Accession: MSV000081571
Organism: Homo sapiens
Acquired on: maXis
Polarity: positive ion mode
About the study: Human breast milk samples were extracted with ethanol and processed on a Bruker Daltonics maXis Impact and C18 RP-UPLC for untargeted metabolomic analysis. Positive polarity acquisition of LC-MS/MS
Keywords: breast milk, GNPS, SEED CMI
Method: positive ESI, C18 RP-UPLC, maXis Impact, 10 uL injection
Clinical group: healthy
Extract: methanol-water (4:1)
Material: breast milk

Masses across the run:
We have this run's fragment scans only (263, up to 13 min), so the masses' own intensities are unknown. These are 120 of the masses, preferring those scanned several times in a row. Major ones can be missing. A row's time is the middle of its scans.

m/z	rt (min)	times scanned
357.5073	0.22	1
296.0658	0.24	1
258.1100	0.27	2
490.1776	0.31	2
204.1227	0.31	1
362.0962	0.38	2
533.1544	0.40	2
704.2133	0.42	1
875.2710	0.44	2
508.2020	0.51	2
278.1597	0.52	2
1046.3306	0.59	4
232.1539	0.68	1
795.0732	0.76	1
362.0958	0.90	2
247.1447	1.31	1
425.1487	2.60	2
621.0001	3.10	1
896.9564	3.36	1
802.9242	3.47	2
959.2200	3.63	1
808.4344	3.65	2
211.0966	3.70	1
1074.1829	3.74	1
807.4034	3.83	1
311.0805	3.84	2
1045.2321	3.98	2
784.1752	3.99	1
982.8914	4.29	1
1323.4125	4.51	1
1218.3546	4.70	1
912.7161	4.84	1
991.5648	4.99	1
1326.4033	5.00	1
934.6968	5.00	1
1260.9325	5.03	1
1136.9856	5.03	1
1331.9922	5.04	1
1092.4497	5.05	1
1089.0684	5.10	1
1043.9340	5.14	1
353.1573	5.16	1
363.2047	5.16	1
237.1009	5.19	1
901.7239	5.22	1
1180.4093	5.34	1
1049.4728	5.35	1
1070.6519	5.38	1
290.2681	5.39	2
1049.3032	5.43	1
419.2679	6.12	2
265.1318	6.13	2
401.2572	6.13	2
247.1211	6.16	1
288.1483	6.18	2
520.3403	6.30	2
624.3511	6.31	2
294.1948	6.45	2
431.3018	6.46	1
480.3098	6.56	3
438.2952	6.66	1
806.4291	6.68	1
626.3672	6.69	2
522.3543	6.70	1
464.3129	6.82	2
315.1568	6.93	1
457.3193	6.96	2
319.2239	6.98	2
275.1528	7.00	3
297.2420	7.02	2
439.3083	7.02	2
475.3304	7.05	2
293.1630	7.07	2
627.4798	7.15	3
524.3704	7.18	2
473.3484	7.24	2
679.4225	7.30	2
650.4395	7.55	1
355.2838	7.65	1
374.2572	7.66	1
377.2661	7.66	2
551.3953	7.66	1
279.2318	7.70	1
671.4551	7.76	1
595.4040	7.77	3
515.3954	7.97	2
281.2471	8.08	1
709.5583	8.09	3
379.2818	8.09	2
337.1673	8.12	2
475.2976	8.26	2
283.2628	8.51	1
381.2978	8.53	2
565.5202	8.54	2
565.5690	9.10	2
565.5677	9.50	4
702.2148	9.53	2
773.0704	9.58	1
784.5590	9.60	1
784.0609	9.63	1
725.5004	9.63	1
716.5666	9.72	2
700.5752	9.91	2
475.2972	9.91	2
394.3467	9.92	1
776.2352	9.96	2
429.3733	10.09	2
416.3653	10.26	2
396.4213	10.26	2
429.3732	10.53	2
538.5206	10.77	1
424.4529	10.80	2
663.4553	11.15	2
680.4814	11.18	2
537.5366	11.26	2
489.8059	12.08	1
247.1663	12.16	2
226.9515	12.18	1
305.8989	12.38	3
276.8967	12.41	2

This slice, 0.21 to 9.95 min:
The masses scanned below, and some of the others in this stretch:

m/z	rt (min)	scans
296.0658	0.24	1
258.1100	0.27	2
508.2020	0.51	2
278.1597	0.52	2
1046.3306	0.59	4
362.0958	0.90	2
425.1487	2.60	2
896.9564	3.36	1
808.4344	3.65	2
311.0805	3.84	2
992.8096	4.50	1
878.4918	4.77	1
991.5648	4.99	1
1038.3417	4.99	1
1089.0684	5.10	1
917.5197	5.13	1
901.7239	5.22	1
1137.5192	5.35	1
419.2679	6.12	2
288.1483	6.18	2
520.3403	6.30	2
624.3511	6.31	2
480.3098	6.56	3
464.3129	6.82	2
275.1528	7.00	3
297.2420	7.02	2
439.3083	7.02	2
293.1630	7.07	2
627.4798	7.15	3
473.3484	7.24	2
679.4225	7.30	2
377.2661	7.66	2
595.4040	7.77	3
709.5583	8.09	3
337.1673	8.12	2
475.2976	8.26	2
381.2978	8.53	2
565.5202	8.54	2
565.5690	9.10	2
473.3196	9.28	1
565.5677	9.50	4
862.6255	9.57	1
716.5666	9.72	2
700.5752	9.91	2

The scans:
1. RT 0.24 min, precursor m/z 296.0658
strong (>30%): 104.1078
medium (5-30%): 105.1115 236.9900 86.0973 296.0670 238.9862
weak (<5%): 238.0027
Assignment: Likely Glycero-3-phosphocholine, C[N+](C)(C)CCOP(=O)([O-])OCC(O)CO (C8H20NO6P, [M+K]+). A better scan would help confirm this. Confidence 0.81.
Candidates for C8H20NO6P [M+K]+, with the chance of each:
  Glycero-3-phosphocholine, C[N+](C)(C)CCOP(=O)([O-])OCC(O)CO: 81%
  other: 19%

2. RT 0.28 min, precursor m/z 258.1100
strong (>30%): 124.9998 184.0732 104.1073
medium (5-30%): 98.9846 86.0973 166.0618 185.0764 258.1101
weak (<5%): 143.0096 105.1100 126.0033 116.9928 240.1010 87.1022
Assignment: Comes out with scan 1, and together they fit one molecule, C8H20NO6P, as [M+K]+ there and [M+H]+ here. [M+H]+, C8H20NO6P, [O-]P(=O)(OCC[N+](C)(C)C)OCC(O)CO, Glycero-3-phosphocholine [level 2]

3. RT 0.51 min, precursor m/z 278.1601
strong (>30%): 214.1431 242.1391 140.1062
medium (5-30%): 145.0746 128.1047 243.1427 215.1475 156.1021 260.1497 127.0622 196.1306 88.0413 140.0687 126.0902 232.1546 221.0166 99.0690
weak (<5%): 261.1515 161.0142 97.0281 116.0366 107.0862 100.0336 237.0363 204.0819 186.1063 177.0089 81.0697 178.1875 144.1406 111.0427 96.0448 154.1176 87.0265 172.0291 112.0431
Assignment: Losses from the precursor: H2O to 260.1497, 2 H2O to 242.1391, CH2O2 + H2O to 214.1431. Composition C12H24NO6+; not identified further. A better scan would help confirm this. Confidence 0.90.
Candidates for C12H23NO6 [M+H]+, with the chance of each:
  beta-anthropyranose, COC1C(O)OC(C)C(NC(=O)CC(C)(C)O)C1O: 8%
  O=C(O)CCCCCN1CC(O)C(O)C(O)C1CO: 4%
  other: 88%

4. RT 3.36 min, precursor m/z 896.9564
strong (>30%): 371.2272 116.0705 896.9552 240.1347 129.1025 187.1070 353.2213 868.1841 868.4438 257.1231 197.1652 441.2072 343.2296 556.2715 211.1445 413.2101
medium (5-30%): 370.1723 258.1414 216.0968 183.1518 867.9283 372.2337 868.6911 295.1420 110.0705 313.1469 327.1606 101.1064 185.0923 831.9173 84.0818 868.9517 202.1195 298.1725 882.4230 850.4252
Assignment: Small ions: 129.1025 C6H13N2O+, 116.0705 C5H10NO2+, 110.0705 C5H8N3+. Possible markers: 110.0705 (histidine immonium). Formula: undetermined. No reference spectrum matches.

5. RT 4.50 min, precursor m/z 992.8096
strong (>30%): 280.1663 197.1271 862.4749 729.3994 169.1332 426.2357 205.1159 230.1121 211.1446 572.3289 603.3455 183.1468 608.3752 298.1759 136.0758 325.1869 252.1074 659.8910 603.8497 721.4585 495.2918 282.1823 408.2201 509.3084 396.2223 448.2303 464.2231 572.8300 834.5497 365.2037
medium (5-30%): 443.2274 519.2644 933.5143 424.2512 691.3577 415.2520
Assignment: Small ions: 136.0758 C8H10NO+. Possible markers: 136.0758 (tyrosine immonium). Formula: undetermined. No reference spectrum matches.

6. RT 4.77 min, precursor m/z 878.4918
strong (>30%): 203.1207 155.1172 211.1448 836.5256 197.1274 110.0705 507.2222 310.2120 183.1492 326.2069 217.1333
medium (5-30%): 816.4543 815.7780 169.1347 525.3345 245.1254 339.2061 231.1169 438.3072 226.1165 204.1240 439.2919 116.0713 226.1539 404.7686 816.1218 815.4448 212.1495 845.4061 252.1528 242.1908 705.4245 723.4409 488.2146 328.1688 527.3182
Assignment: Small ions: 116.0713 C5H10NO2+, 110.0705 C5H8N3+. Possible markers: 110.0705 (histidine immonium). Formula: undetermined. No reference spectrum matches.

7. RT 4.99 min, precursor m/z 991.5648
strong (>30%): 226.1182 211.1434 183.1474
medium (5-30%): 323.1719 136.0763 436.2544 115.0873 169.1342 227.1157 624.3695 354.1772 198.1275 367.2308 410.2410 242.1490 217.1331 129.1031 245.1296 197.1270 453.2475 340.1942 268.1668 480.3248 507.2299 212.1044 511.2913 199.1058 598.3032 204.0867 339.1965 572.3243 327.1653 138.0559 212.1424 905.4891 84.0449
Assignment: Small ions: 169.1342 C9H17N2O+, 136.0763 C8H10NO+, 115.0873 C5H11N2O+, 84.0449 C4H6NO+. Possible markers: 136.0763 (tyrosine immonium). Formula: undetermined. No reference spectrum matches.

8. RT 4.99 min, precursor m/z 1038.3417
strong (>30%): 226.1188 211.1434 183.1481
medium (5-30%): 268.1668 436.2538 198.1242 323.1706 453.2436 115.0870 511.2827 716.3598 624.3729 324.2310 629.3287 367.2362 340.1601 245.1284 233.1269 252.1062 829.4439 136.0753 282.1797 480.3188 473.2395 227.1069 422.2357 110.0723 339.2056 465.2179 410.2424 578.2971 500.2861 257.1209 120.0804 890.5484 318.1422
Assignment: Small ions: 120.0804 C8H10N+, 115.0870 C5H11N2O+. Formula: undetermined. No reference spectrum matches.

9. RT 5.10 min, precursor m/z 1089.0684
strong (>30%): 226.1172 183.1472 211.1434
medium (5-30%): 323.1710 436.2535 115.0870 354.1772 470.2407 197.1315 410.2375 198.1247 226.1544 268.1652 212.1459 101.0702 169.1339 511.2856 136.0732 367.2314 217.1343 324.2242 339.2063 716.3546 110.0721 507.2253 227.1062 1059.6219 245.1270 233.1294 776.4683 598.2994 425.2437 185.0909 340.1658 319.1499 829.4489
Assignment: Small ions: 169.1339 C9H17N2O+, 115.0870 C5H11N2O+, 101.0702 C4H9N2O+. Formula: undetermined. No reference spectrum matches.

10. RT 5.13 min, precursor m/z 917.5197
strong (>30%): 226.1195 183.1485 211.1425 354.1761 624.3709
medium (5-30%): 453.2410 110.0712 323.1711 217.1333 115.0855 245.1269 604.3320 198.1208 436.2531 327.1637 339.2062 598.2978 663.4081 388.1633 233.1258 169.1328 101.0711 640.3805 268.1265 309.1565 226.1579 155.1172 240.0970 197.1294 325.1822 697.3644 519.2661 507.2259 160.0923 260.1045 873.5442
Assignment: Small ions: 110.0712 C5H8N3+, 101.0711 C4H9N2O+. Possible markers: 110.0712 (histidine immonium). Formula: undetermined. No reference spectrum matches.

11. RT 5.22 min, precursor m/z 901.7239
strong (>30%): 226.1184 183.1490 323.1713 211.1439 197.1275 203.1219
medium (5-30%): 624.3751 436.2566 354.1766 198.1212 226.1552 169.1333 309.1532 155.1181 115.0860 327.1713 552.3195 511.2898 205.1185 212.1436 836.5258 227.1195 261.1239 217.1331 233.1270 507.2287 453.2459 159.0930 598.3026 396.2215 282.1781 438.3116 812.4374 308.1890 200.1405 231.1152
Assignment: Small ions: 155.1181 C8H15N2O+, 115.0860 C5H11N2O+. Formula: undetermined. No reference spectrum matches.

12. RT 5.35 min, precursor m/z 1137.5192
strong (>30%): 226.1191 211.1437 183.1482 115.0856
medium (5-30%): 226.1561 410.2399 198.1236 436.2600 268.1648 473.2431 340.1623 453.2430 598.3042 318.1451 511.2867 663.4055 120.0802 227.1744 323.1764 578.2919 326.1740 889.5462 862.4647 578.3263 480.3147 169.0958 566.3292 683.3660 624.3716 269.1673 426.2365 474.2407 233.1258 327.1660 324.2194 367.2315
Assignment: Small ions: 120.0802 C8H10N+. Possible markers: 120.0802 (phenylalanine immonium). Formula: undetermined. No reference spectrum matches.

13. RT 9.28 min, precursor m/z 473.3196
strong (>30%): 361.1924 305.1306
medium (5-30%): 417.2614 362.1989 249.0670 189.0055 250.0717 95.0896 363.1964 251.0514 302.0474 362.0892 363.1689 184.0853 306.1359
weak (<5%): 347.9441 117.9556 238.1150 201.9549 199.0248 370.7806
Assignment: Likely formula C29H45O3P ([M+H]+, ion C29H46O3P+). A better scan would help confirm this. Confidence 0.79.
Candidates for C29H45O3P [M+H]+, with the chance of each:
  bis(2,4-ditert-butylphenyl) methyl phosphite, COP(Oc1ccc(C(C)(C)C)cc1C(C)(C)C)Oc1ccc(C(C)(C)C)cc1C(C)(C)C: 21%
  CC(C)(C)c1ccc(OP(C)(=O)Oc2ccc(C(C)(C)C)cc2C(C)(C)C)c(C(C)(C)C)c1: 7%
  Cc1cc(C(C)(C)C)c(OP(O)Oc2ccc(C(C)(C)C)cc2C(C)(C)C)c(C(C)(C)C)c1: 3%
  other: 69%

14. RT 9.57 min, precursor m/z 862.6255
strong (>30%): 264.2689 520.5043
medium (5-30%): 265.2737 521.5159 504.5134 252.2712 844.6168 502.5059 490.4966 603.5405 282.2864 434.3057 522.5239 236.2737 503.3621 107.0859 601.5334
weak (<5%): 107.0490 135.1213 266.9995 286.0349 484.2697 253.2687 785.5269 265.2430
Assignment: Fragments: 844.6168 C46H86NO12+, 522.5239 C34H68NO2+, 504.5134 C34H66NO+, 490.4966 C33H64NO+, 434.3057 C29H40NO2+, 264.2689 C18H34N+. A weak lead: Hex2Cer 34:1;O2, C46H87NO13, [M+H]+. Confidence 0.59.

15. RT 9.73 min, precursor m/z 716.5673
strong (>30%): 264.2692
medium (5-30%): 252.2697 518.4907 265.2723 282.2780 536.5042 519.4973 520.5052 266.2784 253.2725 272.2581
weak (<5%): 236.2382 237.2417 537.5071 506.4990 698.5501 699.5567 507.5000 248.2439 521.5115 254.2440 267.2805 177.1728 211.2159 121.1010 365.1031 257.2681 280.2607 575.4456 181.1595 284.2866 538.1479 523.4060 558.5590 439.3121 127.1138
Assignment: Losses from the precursor: C6H12O6 to 536.5042. Probably HexCer 34:1;O3, C40H77NO9, as [M+H]+. Confidence 0.70.

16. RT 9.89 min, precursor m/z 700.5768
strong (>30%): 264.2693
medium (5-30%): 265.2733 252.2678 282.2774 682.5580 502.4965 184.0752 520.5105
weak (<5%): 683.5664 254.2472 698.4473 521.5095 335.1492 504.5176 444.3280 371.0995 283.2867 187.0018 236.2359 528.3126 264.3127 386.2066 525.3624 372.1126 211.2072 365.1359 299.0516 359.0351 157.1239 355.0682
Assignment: A weak lead: HexCer 34:1;O2, C40H77NO8, [M+H]+. Confidence 0.60.

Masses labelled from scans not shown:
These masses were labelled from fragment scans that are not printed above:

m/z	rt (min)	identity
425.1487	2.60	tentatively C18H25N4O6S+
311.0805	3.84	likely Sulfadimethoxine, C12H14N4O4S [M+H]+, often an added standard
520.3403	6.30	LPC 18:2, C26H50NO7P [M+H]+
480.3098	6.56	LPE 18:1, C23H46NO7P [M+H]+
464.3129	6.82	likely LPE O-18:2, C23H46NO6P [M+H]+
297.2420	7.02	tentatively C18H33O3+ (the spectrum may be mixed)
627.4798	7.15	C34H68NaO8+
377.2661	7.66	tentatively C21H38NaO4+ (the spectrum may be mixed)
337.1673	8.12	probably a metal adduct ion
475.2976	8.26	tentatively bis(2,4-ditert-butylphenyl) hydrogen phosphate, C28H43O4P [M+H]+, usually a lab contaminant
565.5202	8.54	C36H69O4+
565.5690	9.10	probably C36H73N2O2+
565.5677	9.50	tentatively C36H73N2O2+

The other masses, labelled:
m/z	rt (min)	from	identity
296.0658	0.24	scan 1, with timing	probably [M+K]+ of the molecule that gives 258.1100 (putatively Glycero-3-phosphocholine)
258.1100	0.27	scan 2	putatively Glycero-3-phosphocholine, C8H20NO6P [M+H]+
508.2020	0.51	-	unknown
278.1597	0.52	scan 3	probably C12H24NO6+
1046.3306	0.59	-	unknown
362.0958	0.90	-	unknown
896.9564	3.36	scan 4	unknown
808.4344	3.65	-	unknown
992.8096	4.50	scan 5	unknown
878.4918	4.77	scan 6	unknown
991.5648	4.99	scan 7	unknown
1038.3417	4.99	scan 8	unknown
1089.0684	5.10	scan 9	unknown
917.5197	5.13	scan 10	unknown
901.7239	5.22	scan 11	unknown
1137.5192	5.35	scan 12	unknown
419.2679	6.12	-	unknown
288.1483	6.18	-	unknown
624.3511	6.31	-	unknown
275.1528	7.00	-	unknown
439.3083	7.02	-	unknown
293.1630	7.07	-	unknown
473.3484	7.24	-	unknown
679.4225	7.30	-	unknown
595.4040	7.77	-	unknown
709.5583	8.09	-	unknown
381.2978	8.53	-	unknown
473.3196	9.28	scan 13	probably C29H45O3P [M+H]+
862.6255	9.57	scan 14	tentatively Hex2Cer 34:1;O2, C46H87NO13 [M+H]+
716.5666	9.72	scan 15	likely HexCer 34:1;O3, C40H77NO9 [M+H]+
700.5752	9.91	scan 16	tentatively HexCer 34:1;O2, C40H77NO8 [M+H]+

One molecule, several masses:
- At 0.27 min, 2 masses probably come from one molecule, putatively Glycero-3-phosphocholine (C8H20NO6P): 258.1100 [M+H]+ and 296.0658 [M+K]+.